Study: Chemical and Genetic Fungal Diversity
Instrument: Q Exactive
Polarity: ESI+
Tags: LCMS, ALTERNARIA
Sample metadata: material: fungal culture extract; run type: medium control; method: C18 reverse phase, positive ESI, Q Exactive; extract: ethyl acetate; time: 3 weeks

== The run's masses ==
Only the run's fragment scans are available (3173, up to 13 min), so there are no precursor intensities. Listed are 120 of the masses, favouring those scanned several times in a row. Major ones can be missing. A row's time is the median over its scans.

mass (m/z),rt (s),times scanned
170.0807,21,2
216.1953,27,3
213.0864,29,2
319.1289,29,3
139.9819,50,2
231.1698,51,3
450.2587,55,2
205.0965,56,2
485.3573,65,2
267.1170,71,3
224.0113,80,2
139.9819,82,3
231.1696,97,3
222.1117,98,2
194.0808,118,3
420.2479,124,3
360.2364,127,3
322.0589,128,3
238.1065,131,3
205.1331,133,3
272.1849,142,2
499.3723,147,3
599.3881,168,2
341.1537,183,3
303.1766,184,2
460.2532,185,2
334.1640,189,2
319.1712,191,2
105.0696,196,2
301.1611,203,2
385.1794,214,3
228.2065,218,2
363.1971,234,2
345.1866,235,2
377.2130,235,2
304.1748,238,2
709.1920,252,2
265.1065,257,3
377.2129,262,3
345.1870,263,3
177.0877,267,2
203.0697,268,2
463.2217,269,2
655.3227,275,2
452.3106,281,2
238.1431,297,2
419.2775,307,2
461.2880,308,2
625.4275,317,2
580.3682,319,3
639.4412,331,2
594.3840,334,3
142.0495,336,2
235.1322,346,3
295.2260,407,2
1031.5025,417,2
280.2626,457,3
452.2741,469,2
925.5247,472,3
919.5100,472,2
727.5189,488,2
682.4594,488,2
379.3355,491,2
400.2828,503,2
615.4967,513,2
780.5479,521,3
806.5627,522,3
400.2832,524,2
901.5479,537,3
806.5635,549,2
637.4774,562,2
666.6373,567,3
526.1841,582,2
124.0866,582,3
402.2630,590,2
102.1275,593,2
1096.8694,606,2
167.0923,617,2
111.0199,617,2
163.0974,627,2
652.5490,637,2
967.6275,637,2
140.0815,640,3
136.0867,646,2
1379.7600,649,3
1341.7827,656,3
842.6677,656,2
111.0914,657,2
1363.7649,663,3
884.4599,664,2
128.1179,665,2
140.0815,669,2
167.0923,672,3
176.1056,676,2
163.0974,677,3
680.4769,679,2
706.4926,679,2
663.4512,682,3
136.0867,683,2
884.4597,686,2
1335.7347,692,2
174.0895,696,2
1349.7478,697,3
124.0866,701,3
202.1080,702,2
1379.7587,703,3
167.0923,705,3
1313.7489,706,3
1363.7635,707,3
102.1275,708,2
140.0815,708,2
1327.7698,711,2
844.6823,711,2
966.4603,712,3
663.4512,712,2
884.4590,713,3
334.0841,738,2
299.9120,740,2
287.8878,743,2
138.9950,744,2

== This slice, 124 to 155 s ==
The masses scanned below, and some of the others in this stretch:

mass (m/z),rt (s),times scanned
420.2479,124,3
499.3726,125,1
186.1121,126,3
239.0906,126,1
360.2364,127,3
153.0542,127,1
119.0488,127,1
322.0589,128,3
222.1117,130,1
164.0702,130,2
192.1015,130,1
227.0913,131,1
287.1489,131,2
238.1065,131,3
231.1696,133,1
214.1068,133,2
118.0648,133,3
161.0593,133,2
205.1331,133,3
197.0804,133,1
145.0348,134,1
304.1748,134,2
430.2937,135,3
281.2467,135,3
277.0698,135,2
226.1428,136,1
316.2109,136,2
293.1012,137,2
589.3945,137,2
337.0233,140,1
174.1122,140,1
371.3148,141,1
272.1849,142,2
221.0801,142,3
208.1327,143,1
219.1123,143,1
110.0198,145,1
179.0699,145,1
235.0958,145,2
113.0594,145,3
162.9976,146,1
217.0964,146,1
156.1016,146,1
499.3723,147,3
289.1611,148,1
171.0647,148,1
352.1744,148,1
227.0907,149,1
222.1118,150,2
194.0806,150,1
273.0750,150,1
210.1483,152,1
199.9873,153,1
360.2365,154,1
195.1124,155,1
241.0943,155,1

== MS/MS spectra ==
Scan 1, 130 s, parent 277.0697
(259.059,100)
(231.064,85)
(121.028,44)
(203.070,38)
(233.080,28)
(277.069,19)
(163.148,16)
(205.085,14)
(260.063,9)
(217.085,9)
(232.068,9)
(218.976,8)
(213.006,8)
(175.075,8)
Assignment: Composition C14H13O6+; not identified further. (p = 1.00).
Peak formulas, by exact mass: m/z 121.028 C7H5O2+; m/z 175.075 C11H11O2+; m/z 203.070 C12H11O3+ loss of C2H2O3; m/z 205.085 C12H13O3+ loss of C2O3; m/z 231.064 C13H11O4+ loss of CH2O2; m/z 233.080 C13H13O4+ loss of CO2; m/z 259.059 C14H11O5+ loss of H2O; m/z 277.069 C14H13O6+ precursor

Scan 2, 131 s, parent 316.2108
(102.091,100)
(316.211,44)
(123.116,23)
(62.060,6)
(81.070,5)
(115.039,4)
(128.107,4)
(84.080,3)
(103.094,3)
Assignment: Likely formula C16H29NO5 ([M+H]+, ion C16H30NO5+). (p = 0.92). Class: Fatty Acyls.
Peak formulas, by exact mass: m/z 62.060 C2H8NO+; m/z 81.070 C6H9+; m/z 102.091 C5H12NO+; m/z 115.039 C5H7O3+; m/z 123.116 C9H15+; m/z 316.211 C16H30NO5+ precursor
Ranked candidates for C16H29NO5 [M+H]+: COC(=O)CCC(=O)OCCN1C(C)(C)CC(O)CC1(C)C 0.11; CC1(C)CC(OC(=O)CCCC(=O)O)CC(C)(C)N1CCO (in silico) 0.03; COC(=O)CCC(=O)OC1CC(C)(C)N(CCO)C(C)(C)C1 (in silico) 0.03; not listed 0.83

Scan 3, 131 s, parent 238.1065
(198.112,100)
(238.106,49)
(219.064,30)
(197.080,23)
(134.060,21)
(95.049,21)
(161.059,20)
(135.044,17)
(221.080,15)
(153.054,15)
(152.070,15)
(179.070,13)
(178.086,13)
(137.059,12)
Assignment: Composition C12H16NO4+; not identified further. (p = 0.98).
Peak formulas, by exact mass: m/z 95.049 C6H7O+; m/z 134.060 C8H8NO+; m/z 135.044 C8H7O2+; m/z 137.059 C8H9O2+; m/z 152.070 C8H10NO2+ loss of C4H6O2; m/z 153.054 C8H9O3+ loss of C4H7NO; m/z 161.059 C10H9O2+ loss of C2H7NO2; m/z 178.086 C10H12NO2+ loss of C2H4O2; m/z 179.070 C10H11O3+ loss of C2H5NO; m/z 197.080 C10H13O4+ loss of C2H3N; m/z 221.080 C12H13O4+ loss of NH3; m/z 238.106 C12H16NO4+ precursor

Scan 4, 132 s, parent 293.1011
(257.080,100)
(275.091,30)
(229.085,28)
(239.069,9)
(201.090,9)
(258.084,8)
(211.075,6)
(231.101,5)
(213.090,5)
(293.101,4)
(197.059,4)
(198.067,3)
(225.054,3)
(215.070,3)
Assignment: Neutral formula C15H16O6 ([M+H]+); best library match Altenuene, SMILES OC1C=C2c3cc(OC)cc(O)c3C(=O)OC2(C)CC1O. Belongs to Organoheterocyclic compounds / Benzopyrans.
Peak formulas, by exact mass: m/z 197.059 C13H9O2+; m/z 201.090 C13H13O2+ loss of C2H4O4; m/z 211.075 C14H11O2+; m/z 213.090 C14H13O2+ loss of CH4O4; m/z 215.070 C13H11O3+ loss of C2H6O3; m/z 225.054 C14H9O3+; m/z 229.085 C14H13O3+ loss of CH2O2 + H2O; m/z 231.101 C14H15O3+ loss of CH2O3; m/z 239.069 C15H11O3+ loss of 3 H2O; m/z 257.080 C15H13O4+ loss of 2 H2O; m/z 275.091 C15H15O5+ loss of H2O; m/z 293.101 C15H17O6+ precursor

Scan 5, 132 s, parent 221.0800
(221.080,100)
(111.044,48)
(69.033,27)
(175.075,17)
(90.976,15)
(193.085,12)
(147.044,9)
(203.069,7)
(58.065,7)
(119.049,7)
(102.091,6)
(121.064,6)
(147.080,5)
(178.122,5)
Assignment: Composition C12H13O4+; not identified further. (p = 1.00).
Peak formulas, by exact mass: m/z 69.033 C4H5O+; m/z 111.044 C6H7O2+; m/z 119.049 C8H7O+; m/z 121.064 C8H9O+; m/z 147.044 C9H7O2+ loss of C3H6O2; m/z 147.080 C10H11O+ loss of C2H2O3; m/z 175.075 C11H11O2+ loss of CH2O2; m/z 193.085 C11H13O3+ loss of CO; m/z 221.080 C12H13O4+ precursor

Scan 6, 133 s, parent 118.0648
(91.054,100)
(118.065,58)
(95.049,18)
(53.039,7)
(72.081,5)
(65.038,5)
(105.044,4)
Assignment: Composition C8H8N+; not identified further. (p = 1.00).
Peak formulas, by exact mass: m/z 53.039 C4H5+ loss of C4H3N; m/z 65.038 C5H5+ loss of C3H3N; m/z 91.054 C7H7+ loss of HCN; m/z 118.065 C8H8N+ precursor

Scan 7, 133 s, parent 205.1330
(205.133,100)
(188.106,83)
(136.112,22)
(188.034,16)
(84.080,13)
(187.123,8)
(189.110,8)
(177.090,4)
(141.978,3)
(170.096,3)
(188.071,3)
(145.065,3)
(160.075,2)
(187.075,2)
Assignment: Ion formula probably C12H17N2O+. (p = 0.79).
Peak formulas, by exact mass: m/z 84.080 C5H10N+; m/z 136.112 C9H14N+ loss of C3H3NO; m/z 187.123 C12H15N2+ loss of H2O; m/z 188.106 C12H14NO+ loss of NH3; m/z 205.133 C12H17N2O+ precursor

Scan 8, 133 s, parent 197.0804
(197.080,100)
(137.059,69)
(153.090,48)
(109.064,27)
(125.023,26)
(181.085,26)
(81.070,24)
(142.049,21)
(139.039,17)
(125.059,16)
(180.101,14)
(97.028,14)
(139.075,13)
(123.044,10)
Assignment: Composition C10H13O4+; not identified further. (p = 1.00).
Peak formulas, by exact mass: m/z 81.070 C6H9+; m/z 97.028 C5H5O2+; m/z 109.064 C7H9O+ loss of C3H4O3; m/z 123.044 C7H7O2+ loss of C3H6O2; m/z 125.023 C6H5O3+ loss of C4H8O; m/z 125.059 C7H9O2+ loss of C3H4O2; m/z 137.059 C8H9O2+ loss of C2H4O2; m/z 139.039 C7H7O3+ loss of C3H6O; m/z 139.075 C8H11O2+ loss of C2H2O2; m/z 153.090 C9H13O2+ loss of CO2; m/z 197.080 C10H13O4+ precursor

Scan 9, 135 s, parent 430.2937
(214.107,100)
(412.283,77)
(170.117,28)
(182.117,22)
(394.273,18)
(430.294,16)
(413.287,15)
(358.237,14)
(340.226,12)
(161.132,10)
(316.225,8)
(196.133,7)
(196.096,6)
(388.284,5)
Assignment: Level 2: C26H39NO4 | [M+H]+ | CCC(C)c1c(O)c(C(=O)C2C3C(C)CC(C)CC3C=CC2C2(C)OC2C)c(O)n1C.
Peak formulas, by exact mass: m/z 161.132 C12H17+; m/z 170.117 C9H16NO2+ (piece *c1c(O)c(C(C)CC)n(C)c1O); m/z 182.117 C10H16NO2+; m/z 196.096 C10H14NO3+ (piece *C(=O)c1c(O)c(C(C)CC)n(C)c1O); m/z 196.133 C11H18NO2+; m/z 214.107 C10H16NO4+; m/z 316.225 C20H30NO2+; m/z 340.226 C22H30NO2+ loss of C4H10O2; m/z 358.237 C22H32NO3+ (piece *C1C=CC2CC(C)CC(C)C2C1C(=O)c1c(O)c(C(C)CC)n(C)c1O); m/z 388.284 C24H38NO3+ loss of C2H2O; m/z 394.273 C26H36NO2+ loss of 2 H2O; m/z 412.283 C26H38NO3+ loss of H2O; m/z 430.294 C26H40NO4+ precursor

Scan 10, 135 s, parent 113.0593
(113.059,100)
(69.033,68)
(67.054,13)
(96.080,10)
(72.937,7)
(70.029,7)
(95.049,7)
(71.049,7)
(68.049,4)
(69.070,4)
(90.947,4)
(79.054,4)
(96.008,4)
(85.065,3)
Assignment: Composition C6H9O2+; not identified further. May be an in-source fragment. (p = 1.00).
Peak formulas, by exact mass: m/z 67.054 C5H7+ loss of CH2O2; m/z 69.033 C4H5O+ loss of C2H4O; m/z 69.070 C5H9+ loss of CO2; m/z 71.049 C4H7O+ loss of C2H2O; m/z 85.065 C5H9O+ loss of CO; m/z 95.049 C6H7O+ loss of H2O; m/z 113.059 C6H9O2+ precursor

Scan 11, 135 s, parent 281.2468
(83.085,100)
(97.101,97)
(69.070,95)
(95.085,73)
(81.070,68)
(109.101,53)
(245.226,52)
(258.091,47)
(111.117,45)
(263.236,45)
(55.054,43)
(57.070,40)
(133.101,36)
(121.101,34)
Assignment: Composition C18H33O2+; not identified further. (p = 1.00). Class: Fatty Acyls.
Peak formulas, by exact mass: m/z 55.054 C4H7+; m/z 57.070 C4H9+; m/z 69.070 C5H9+; m/z 81.070 C6H9+; m/z 83.085 C6H11+; m/z 95.085 C7H11+; m/z 97.101 C7H13+; m/z 109.101 C8H13+; m/z 111.117 C8H15+; m/z 121.101 C9H13+; m/z 133.101 C10H13+; m/z 245.226 C18H29+ loss of 2 H2O; m/z 263.236 C18H31O+ loss of H2O

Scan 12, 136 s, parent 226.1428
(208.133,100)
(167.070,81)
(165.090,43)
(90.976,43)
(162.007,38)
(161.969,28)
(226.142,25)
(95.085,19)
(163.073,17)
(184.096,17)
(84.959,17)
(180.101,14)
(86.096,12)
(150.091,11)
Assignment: Composition C12H20NO3+; not identified further. (p = 0.99).
Peak formulas, by exact mass: m/z 86.096 C5H12N+; m/z 95.085 C7H11+; m/z 150.091 C9H12NO+ loss of C3H8O2; m/z 165.090 C10H13O2+ loss of C2H7NO; m/z 167.070 C9H11O3+ loss of C3H9N; m/z 180.101 C10H14NO2+ loss of C2H6O; m/z 184.096 C9H14NO3+ loss of C3H6; m/z 208.133 C12H18NO2+ loss of H2O; m/z 226.142 C12H20NO3+ precursor

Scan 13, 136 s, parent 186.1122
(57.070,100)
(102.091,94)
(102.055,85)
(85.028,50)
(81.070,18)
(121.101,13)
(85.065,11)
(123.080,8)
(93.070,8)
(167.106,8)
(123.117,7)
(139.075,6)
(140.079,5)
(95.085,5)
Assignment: Composition C9H16NO3+; not identified further. (p = 0.99).
Peak formulas, by exact mass: m/z 57.070 C4H9+; m/z 81.070 C6H9+; m/z 85.028 C4H5O2+; m/z 85.065 C5H9O+; m/z 93.070 C7H9+ loss of C2H7NO3; m/z 95.085 C7H11+ loss of C2H5NO3; m/z 102.055 C4H8NO2+ loss of C5H8O; m/z 102.091 C5H12NO+ loss of C4H4O2; m/z 123.080 C8H11O+ loss of CH5NO2; m/z 139.075 C8H11O2+ loss of CH5NO

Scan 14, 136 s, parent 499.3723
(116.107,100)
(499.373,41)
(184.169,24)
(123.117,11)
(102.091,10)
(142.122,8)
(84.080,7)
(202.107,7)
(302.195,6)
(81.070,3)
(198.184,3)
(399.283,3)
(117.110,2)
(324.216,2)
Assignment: Likely formula C27H50N2O6 ([M+H]+, ion C27H51N2O6+). (p = 0.95).
Peak formulas, by exact mass: m/z 84.080 C5H10N+; m/z 102.091 C5H12NO+; m/z 116.107 C6H14NO+; m/z 123.117 C9H15+; m/z 142.122 C8H16NO+; m/z 184.169 C11H22NO+; m/z 202.107 C9H16NO4+; m/z 302.195 C15H28NO5+; m/z 499.373 C27H51N2O6+ precursor

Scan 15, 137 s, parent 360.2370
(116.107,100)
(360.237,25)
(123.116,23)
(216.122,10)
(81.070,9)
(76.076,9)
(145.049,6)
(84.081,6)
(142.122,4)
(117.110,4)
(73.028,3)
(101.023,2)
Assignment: Composition C18H34NO6+; not identified further. (p = 0.97).
Peak formulas, by exact mass: m/z 76.076 C3H10NO+; m/z 81.070 C6H9+; m/z 84.081 C5H10N+; m/z 116.107 C6H14NO+; m/z 123.116 C9H15+; m/z 142.122 C8H16NO+; m/z 145.049 C6H9O4+; m/z 216.122 C10H18NO4+; m/z 360.237 C18H34NO6+ precursor

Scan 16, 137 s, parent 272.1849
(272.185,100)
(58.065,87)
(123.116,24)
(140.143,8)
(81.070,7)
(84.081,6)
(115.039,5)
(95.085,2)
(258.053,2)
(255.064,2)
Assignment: Composition C14H26NO4+; not identified further. (p = 1.00). Class: Fatty Acyls.
Peak formulas, by exact mass: m/z 58.065 C3H8N+; m/z 81.070 C6H9+; m/z 84.081 C5H10N+; m/z 115.039 C5H7O3+; m/z 123.116 C9H15+; m/z 140.143 C9H18N+; m/z 272.185 C14H26NO4+ precursor

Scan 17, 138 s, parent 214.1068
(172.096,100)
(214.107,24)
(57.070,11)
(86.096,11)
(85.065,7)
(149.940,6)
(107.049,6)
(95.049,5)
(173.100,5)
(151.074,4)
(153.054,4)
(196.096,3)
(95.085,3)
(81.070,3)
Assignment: Composition C10H16NO4+; not identified further. (p = 1.00).
Peak formulas, by exact mass: m/z 57.070 C4H9+; m/z 85.065 C5H9O+; m/z 86.096 C5H12N+; m/z 95.049 C6H7O+; m/z 107.049 C7H7O+; m/z 153.054 C8H9O3+ loss of C2H7NO; m/z 172.096 C8H14NO3+ loss of C2H2O; m/z 214.107 C10H16NO4+ precursor

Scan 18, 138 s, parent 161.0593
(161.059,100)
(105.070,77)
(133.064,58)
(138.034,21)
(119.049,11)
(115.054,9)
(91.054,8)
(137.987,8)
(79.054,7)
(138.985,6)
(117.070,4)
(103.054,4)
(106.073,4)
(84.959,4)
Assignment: Composition C10H9O2+; not identified further. (p = 1.00).
Peak formulas, by exact mass: m/z 79.054 C6H7+ loss of C4H2O2; m/z 91.054 C7H7+ loss of C3H2O2; m/z 103.054 C8H7+ loss of C2H2O2; m/z 105.070 C8H9+ loss of C2O2; m/z 115.054 C9H7+ loss of CH2O2; m/z 117.070 C9H9+ loss of CO2; m/z 119.049 C8H7O+ loss of C2H2O; m/z 133.064 C9H9O+ loss of CO; m/z 161.059 C10H9O2+ precursor

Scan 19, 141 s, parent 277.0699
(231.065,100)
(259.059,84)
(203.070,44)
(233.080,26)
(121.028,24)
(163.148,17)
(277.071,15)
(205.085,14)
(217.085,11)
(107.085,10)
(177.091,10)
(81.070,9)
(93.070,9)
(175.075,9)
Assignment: Likely formula C14H12O6 ([M+H]+, ion C14H13O6+). (p = 0.95).
Peak formulas, by exact mass: m/z 81.070 C6H9+; m/z 93.070 C7H9+; m/z 121.028 C7H5O2+; m/z 175.075 C11H11O2+; m/z 177.091 C11H13O2+ loss of C3O4; m/z 203.070 C12H11O3+ loss of C2H2O3; m/z 205.085 C12H13O3+ loss of C2O3; m/z 231.065 C13H11O4+ loss of CH2O2; m/z 233.080 C13H13O4+ loss of CO2; m/z 259.059 C14H11O5+ loss of H2O; m/z 277.071 C14H13O6+ precursor

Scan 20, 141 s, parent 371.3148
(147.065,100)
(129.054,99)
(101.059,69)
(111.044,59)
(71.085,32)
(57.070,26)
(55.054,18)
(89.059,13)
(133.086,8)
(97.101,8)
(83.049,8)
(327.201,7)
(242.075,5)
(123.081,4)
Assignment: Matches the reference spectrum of Di(2-ethylhexyl) adipate. Formula C22H42O4, ion [M+H]+, structure CCCCC(CC)COC(=O)CCCCC(=O)OCC(CC)CCCC. Regioisomers cannot be ruled out by MS2. Belongs to Lipids and lipid-like molecules > Fatty Acyls.
Peak formulas, by exact mass: m/z 55.054 C4H7+; m/z 57.070 C4H9+ (piece *CCCC); m/z 71.085 C5H11+; m/z 83.049 C5H7O+; m/z 101.059 C5H9O2+; m/z 111.044 C6H7O2+; m/z 129.054 C6H9O3+; m/z 147.065 C6H11O4+

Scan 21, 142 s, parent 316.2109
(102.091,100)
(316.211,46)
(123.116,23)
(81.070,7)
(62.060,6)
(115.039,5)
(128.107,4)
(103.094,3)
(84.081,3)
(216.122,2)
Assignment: Likely formula C16H29NO5 ([M+H]+, ion C16H30NO5+). (p = 0.91). Class: Fatty Acyls.
Peak formulas, by exact mass: m/z 62.060 C2H8NO+; m/z 81.070 C6H9+; m/z 102.091 C5H12NO+; m/z 115.039 C5H7O3+; m/z 123.116 C9H15+; m/z 316.211 C16H30NO5+ precursor
Ranked candidates for C16H29NO5 [M+H]+: COC(=O)CCC(=O)OCCN1C(C)(C)CC(O)CC1(C)C 0.11; CC1(C)CC(OC(=O)CCCC(=O)O)CC(C)(C)N1CCO (in silico) 0.03; COC(=O)CCC(=O)OC1CC(C)(C)N(CCO)C(C)(C)C1 (in silico) 0.03; not listed 0.83

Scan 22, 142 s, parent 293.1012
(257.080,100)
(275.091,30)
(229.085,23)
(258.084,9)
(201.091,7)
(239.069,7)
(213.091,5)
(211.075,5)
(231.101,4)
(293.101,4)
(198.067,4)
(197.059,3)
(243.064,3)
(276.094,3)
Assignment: Altenuene, C15H16O6, [M+H]+, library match (level 2). SMILES C1C(O)C(O)C=C2c3cc(OC)cc(O)c3C(=O)OC12C. Compound class: Organoheterocyclic compounds / Benzopyrans.
Peak formulas, by exact mass: m/z 197.059 C13H9O2+; m/z 201.091 C13H13O2+ loss of C2H4O4; m/z 211.075 C14H11O2+; m/z 213.091 C14H13O2+ loss of CH4O4; m/z 229.085 C14H13O3+ loss of CH2O2 + H2O; m/z 231.101 C14H15O3+ loss of CH2O3; m/z 239.069 C15H11O3+ loss of 3 H2O; m/z 257.080 C15H13O4+ loss of 2 H2O; m/z 275.091 C15H15O5+ loss of H2O; m/z 293.101 C15H17O6+ precursor

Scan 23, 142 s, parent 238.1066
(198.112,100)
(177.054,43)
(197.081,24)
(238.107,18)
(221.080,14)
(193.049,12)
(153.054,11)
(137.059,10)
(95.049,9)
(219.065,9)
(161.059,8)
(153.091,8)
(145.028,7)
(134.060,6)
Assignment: Composition C12H16NO4+; not identified further. (p = 0.94).
Peak formulas, by exact mass: m/z 95.049 C6H7O+; m/z 134.060 C8H8NO+; m/z 137.059 C8H9O2+; m/z 145.028 C9H5O2+; m/z 153.054 C8H9O3+ loss of C4H7NO; m/z 153.091 C9H13O2+ loss of C3H3NO2; m/z 161.059 C10H9O2+ loss of C2H7NO2; m/z 177.054 C10H9O3+ loss of C2H7NO; m/z 193.049 C10H9O4+ loss of C2H7N; m/z 197.081 C10H13O4+ loss of C2H3N; m/z 221.080 C12H13O4+ loss of NH3; m/z 238.107 C12H16NO4+ precursor

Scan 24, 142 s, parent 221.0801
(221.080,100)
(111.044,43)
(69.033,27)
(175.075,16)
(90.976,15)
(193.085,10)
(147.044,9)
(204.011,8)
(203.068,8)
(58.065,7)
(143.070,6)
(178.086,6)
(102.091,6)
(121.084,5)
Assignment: Composition C12H13O4+; not identified further. (p = 1.00).
Peak formulas, by exact mass: m/z 69.033 C4H5O+; m/z 111.044 C6H7O2+; m/z 147.044 C9H7O2+ loss of C3H6O2; m/z 175.075 C11H11O2+ loss of CH2O2; m/z 193.085 C11H13O3+ loss of CO; m/z 221.080 C12H13O4+ precursor

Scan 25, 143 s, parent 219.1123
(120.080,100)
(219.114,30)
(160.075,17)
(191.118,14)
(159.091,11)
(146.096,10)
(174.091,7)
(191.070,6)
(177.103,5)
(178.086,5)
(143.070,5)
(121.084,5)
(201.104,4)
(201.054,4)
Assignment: Likely formula C12H14N2O2 ([M+H]+, ion C12H15N2O2+). (p = 0.88).
Peak formulas, by exact mass: m/z 120.080 C8H10N+ loss of C4H5NO2; m/z 146.096 C10H12N+ loss of C2H3NO2; m/z 159.091 C10H11N2+ loss of C2H4O2; m/z 160.075 C10H10NO+ loss of C2H5NO; m/z 174.091 C11H12NO+ loss of CH3NO; m/z 177.103 C10H13N2O+ loss of C2H2O; m/z 178.086 C10H12NO2+ loss of C2H3N; m/z 191.118 C11H15N2O+ loss of CO; m/z 219.114 C12H15N2O2+ precursor
Ranked candidates for C12H14N2O2 [M+H]+: Cyclo(L-Phe-Ala), CC1NC(=O)C(Cc2ccccc2)NC1=O 0.20; not listed 0.80

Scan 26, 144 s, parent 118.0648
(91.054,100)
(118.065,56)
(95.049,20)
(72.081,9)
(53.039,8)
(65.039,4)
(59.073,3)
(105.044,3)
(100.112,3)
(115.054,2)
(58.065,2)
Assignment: Composition C8H8N+; not identified further. (p = 1.00).
Peak formulas, by exact mass: m/z 53.039 C4H5+ loss of C4H3N; m/z 65.039 C5H5+ loss of C3H3N; m/z 91.054 C7H7+ loss of HCN; m/z 118.065 C8H8N+ precursor

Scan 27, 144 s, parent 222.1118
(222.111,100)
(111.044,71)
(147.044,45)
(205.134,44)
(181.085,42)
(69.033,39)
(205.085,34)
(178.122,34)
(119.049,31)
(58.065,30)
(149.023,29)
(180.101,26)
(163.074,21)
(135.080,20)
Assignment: Composition C12H16NO3+; not identified further. (p = 1.00).
Peak formulas, by exact mass: m/z 69.033 C4H5O+; m/z 111.044 C6H7O2+; m/z 119.049 C8H7O+; m/z 135.080 C9H11O+ loss of C3H5NO2; m/z 147.044 C9H7O2+ loss of C3H9NO; m/z 149.023 C8H5O3+ loss of C4H11N; m/z 163.074 C10H11O2+ loss of C2H5NO; m/z 178.122 C11H16NO+ loss of CO2; m/z 180.101 C10H14NO2+ loss of C2H2O; m/z 181.085 C10H13O3+ loss of C2H3N; m/z 205.085 C12H13O3+ loss of NH3; m/z 222.111 C12H16NO3+ precursor

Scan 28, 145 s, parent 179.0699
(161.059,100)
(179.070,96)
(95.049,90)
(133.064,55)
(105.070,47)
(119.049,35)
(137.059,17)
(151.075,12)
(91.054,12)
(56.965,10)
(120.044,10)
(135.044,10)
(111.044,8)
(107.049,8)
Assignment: Likely formula C10H10O3 ([M+H]+, ion C10H11O3+). (p = 0.86).
Peak formulas, by exact mass: m/z 91.054 C7H7+ loss of C3H4O3; m/z 95.049 C6H7O+ loss of C4H4O2; m/z 105.070 C8H9+ loss of C2H2O3; m/z 107.049 C7H7O+ loss of C3H4O2; m/z 111.044 C6H7O2+ loss of C4H4O; m/z 119.049 C8H7O+ loss of C2H4O2; m/z 133.064 C9H9O+ loss of CH2O2; m/z 135.044 C8H7O2+ loss of C2H4O; m/z 137.059 C8H9O2+ loss of C2H2O; m/z 151.075 C9H11O2+ loss of CO; m/z 161.059 C10H9O2+ loss of H2O; m/z 179.070 C10H11O3+ precursor

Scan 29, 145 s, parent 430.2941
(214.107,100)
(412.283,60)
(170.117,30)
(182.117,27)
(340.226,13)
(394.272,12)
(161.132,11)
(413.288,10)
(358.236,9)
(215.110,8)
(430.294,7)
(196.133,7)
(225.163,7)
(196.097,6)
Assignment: C26H39NO4, [M+H]+, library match (level 2). SMILES C(C)(CC)c1c(O)c(C(=O)C2C3C(C)CC(C)CC3C=CC2C2(C)OC2C)c(O)n1C.
Peak formulas, by exact mass: m/z 161.132 C12H17+; m/z 170.117 C9H16NO2+ (piece *c1c(O)c(C(C)CC)n(C)c1O); m/z 182.117 C10H16NO2+; m/z 196.097 C10H14NO3+ (piece *C(=O)c1c(O)c(C(C)CC)n(C)c1O); m/z 196.133 C11H18NO2+; m/z 214.107 C10H16NO4+; m/z 225.163 C17H21+; m/z 340.226 C22H30NO2+ loss of C4H10O2; m/z 358.236 C22H32NO3+ (piece *C1C=CC2CC(C)CC(C)C2C1C(=O)c1c(O)c(C(C)CC)n(C)c1O); m/z 394.272 C26H36NO2+ loss of 2 H2O; m/z 412.283 C26H38NO3+ loss of H2O; m/z 430.294 C26H40NO4+ precursor

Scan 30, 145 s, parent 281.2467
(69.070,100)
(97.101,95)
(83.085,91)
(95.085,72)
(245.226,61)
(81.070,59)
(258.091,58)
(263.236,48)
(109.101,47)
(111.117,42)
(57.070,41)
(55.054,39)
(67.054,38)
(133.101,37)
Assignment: Composition C18H33O2+; not identified further. (p = 1.00). Class: Fatty Acyls.
Peak formulas, by exact mass: m/z 55.054 C4H7+; m/z 57.070 C4H9+; m/z 67.054 C5H7+; m/z 69.070 C5H9+; m/z 81.070 C6H9+; m/z 83.085 C6H11+; m/z 95.085 C7H11+; m/z 97.101 C7H13+; m/z 109.101 C8H13+; m/z 111.117 C8H15+; m/z 133.101 C10H13+; m/z 245.226 C18H29+ loss of 2 H2O; m/z 263.236 C18H31O+ loss of H2O

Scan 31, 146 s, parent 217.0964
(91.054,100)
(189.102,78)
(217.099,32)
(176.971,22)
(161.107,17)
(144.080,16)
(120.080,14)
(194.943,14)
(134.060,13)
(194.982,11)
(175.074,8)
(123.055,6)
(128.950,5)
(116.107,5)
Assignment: Composition C12H13N2O2+; not identified further. (p = 0.97).
Peak formulas, by exact mass: m/z 91.054 C7H7+; m/z 120.080 C8H10N+ loss of C4H3NO2; m/z 123.055 C6H7N2O+ loss of C6H6O; m/z 134.060 C8H8NO+ loss of C4H5NO; m/z 144.080 C10H10N+ loss of C2H3NO2; m/z 161.107 C10H13N2+ loss of C2O2; m/z 175.074 C11H11O2+ loss of CH2N2; m/z 189.102 C11H13N2O+ loss of CO; m/z 217.099 C12H13N2O2+ precursor

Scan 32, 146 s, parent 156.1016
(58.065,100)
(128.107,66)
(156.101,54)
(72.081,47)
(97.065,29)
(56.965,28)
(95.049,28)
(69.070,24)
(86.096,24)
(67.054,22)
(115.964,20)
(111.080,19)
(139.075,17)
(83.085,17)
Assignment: Composition C8H14NO2+; not identified further. (p = 1.00).
Peak formulas, by exact mass: m/z 67.054 C5H7+ loss of C3H7NO2; m/z 69.070 C5H9+ loss of C3H5NO2; m/z 83.085 C6H11+ loss of C2H3NO2; m/z 95.049 C6H7O+ loss of C2H7NO; m/z 97.065 C6H9O+ loss of C2H5NO; m/z 111.080 C7H11O+ loss of CH3NO; m/z 139.075 C8H11O2+ loss of NH3; m/z 156.101 C8H14NO2+ precursor

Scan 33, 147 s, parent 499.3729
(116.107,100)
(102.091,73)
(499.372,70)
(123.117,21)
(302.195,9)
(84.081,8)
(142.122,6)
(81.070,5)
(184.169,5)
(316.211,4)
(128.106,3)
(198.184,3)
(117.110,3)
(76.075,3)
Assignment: Likely formula C27H50N2O6 ([M+H]+, ion C27H51N2O6+). (p = 0.97).
Peak formulas, by exact mass: m/z 81.070 C6H9+; m/z 84.081 C5H10N+; m/z 102.091 C5H12NO+; m/z 116.107 C6H14NO+; m/z 123.117 C9H15+; m/z 142.122 C8H16NO+; m/z 184.169 C11H22NO+; m/z 302.195 C15H28NO5+; m/z 316.211 C16H30NO5+; m/z 499.372 C27H51N2O6+ precursor

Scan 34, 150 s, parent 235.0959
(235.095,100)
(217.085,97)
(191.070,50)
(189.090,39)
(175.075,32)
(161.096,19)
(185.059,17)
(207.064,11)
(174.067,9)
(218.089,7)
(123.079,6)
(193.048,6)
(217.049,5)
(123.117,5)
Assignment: Likely formula C13H14O4 ([M+H]+, ion C13H15O4+). (p = 0.83).
Peak formulas, by exact mass: m/z 161.096 C11H13O+ loss of C2H2O3; m/z 175.075 C11H11O2+ loss of C2H4O2; m/z 185.059 C12H9O2+; m/z 189.090 C12H13O2+ loss of CH2O2; m/z 191.070 C11H11O3+ loss of C2H4O; m/z 193.048 C10H9O4+ loss of C3H6; m/z 207.064 C11H11O4+ loss of C2H4; m/z 217.085 C13H13O3+ loss of H2O; m/z 235.095 C13H15O4+ precursor

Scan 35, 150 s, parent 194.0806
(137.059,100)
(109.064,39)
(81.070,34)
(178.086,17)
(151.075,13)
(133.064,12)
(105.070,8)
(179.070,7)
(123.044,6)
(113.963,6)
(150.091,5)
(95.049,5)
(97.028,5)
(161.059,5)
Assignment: Composition C10H12NO3+; not identified further. (p = 0.96).
Peak formulas, by exact mass: m/z 81.070 C6H9+; m/z 95.049 C6H7O+ loss of C4H5NO2; m/z 97.028 C5H5O2+ loss of C5H7NO; m/z 105.070 C8H9+ loss of C2H3NO3; m/z 109.064 C7H9O+ loss of C3H3NO2; m/z 123.044 C7H7O2+ loss of C3H5NO; m/z 133.064 C9H9O+ loss of CH3NO2; m/z 137.059 C8H9O2+ loss of C2H3NO; m/z 150.091 C9H12NO+ loss of CO2; m/z 151.075 C9H11O2+ loss of HNCO

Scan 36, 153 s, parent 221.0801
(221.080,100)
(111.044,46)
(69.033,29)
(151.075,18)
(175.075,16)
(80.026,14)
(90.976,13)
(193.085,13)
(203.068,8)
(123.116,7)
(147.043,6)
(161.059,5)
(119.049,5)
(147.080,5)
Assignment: Composition C12H13O4+; not identified further. (p = 0.99).
Peak formulas, by exact mass: m/z 69.033 C4H5O+; m/z 80.026 C5H4O+•; m/z 111.044 C6H7O2+; m/z 119.049 C8H7O+; m/z 147.043 C9H7O2+ loss of C3H6O2; m/z 147.080 C10H11O+ loss of C2H2O3; m/z 151.075 C9H11O2+ loss of C3H2O2; m/z 161.059 C10H9O2+ loss of C2H4O2; m/z 175.075 C11H11O2+ loss of CH2O2; m/z 193.085 C11H13O3+ loss of CO; m/z 221.080 C12H13O4+ precursor

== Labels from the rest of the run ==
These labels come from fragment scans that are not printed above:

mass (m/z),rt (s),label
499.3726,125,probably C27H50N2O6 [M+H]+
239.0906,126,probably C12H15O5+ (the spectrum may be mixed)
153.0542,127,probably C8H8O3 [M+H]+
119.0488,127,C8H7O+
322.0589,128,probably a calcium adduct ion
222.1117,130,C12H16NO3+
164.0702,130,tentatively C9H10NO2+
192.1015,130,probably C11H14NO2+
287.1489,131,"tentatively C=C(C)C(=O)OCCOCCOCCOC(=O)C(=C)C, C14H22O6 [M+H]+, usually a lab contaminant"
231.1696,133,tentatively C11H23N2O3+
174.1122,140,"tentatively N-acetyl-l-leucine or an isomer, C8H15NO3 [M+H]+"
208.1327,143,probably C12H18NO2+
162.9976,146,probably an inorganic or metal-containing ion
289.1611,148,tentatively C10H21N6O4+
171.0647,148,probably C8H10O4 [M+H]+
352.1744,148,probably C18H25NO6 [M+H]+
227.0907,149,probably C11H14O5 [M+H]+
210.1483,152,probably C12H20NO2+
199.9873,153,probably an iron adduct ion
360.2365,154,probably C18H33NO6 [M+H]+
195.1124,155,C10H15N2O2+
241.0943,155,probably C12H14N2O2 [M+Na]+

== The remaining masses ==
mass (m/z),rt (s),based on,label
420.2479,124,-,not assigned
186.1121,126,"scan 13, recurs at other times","C9H16NO3+ (perhaps background, or a peak's tail)"
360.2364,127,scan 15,C18H34NO6+
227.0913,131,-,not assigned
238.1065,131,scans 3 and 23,C12H16NO4+
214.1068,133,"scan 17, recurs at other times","C10H16NO4+ (perhaps background, or a peak's tail)"
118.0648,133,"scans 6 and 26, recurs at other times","C8H8N+ (perhaps background, or a peak's tail)"
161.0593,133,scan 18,C10H9O2+
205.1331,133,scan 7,tentatively C12H17N2O+
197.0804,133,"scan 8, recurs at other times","C10H13O4+ (perhaps background, or a peak's tail)"
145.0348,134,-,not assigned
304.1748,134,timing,"probably [M+NH4]+ of the molecule that gives 287.1489 (tentatively C=C(C)C(=O)OCCOCCOCCOC(=O)C(=C)C), usually a lab contaminant"
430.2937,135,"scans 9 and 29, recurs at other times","putatively CCC(C)c1c(O)c(C(=O)C2C3C(C)CC(C)CC3C=CC2C2(C)OC2C)c(O)n1C, C26H39NO4 [M+H]+ (perhaps background, or a peak's tail)"
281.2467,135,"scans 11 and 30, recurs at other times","C18H33O2+ (perhaps background, or a peak's tail)"
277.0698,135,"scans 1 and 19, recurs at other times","probably C14H12O6 [M+H]+ (perhaps background, or a peak's tail)"
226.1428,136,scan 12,C12H20NO3+
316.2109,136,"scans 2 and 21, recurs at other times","probably C16H29NO5 [M+H]+ (perhaps background, or a peak's tail)"
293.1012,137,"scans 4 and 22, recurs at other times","putatively Altenuene, C15H16O6 [M+H]+ (perhaps background, or a peak's tail)"
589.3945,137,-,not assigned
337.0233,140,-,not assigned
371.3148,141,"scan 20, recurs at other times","putatively Di(2-ethylhexyl) adipate, C22H42O4 [M+H]+, usually a lab contaminant (perhaps background, or a peak's tail)"
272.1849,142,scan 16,C14H26NO4+
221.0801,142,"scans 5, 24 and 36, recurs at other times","C12H13O4+ (perhaps background, or a peak's tail)"
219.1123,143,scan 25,probably C12H14N2O2 [M+H]+
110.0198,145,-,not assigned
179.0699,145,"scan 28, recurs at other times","probably C10H10O3 [M+H]+ (perhaps background, or a peak's tail)"
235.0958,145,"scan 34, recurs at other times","probably C13H14O4 [M+H]+ (perhaps background, or a peak's tail)"
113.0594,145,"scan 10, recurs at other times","C6H9O2+ (perhaps background, or a peak's tail)"
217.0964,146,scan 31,C12H13N2O2+
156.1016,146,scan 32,C8H14NO2+
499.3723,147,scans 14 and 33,probably C27H50N2O6 [M+H]+
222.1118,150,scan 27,C12H16NO3+
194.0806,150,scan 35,C10H12NO3+
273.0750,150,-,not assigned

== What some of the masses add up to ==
- At 131 s, 2 masses probably come from one molecule, tentatively C=C(C)C(=O)OCCOCCOCCOC(=O)C(=C)C (C14H22O6), usually a lab contaminant: 287.1489 [M+H]+ and 304.1748 [M+NH4]+.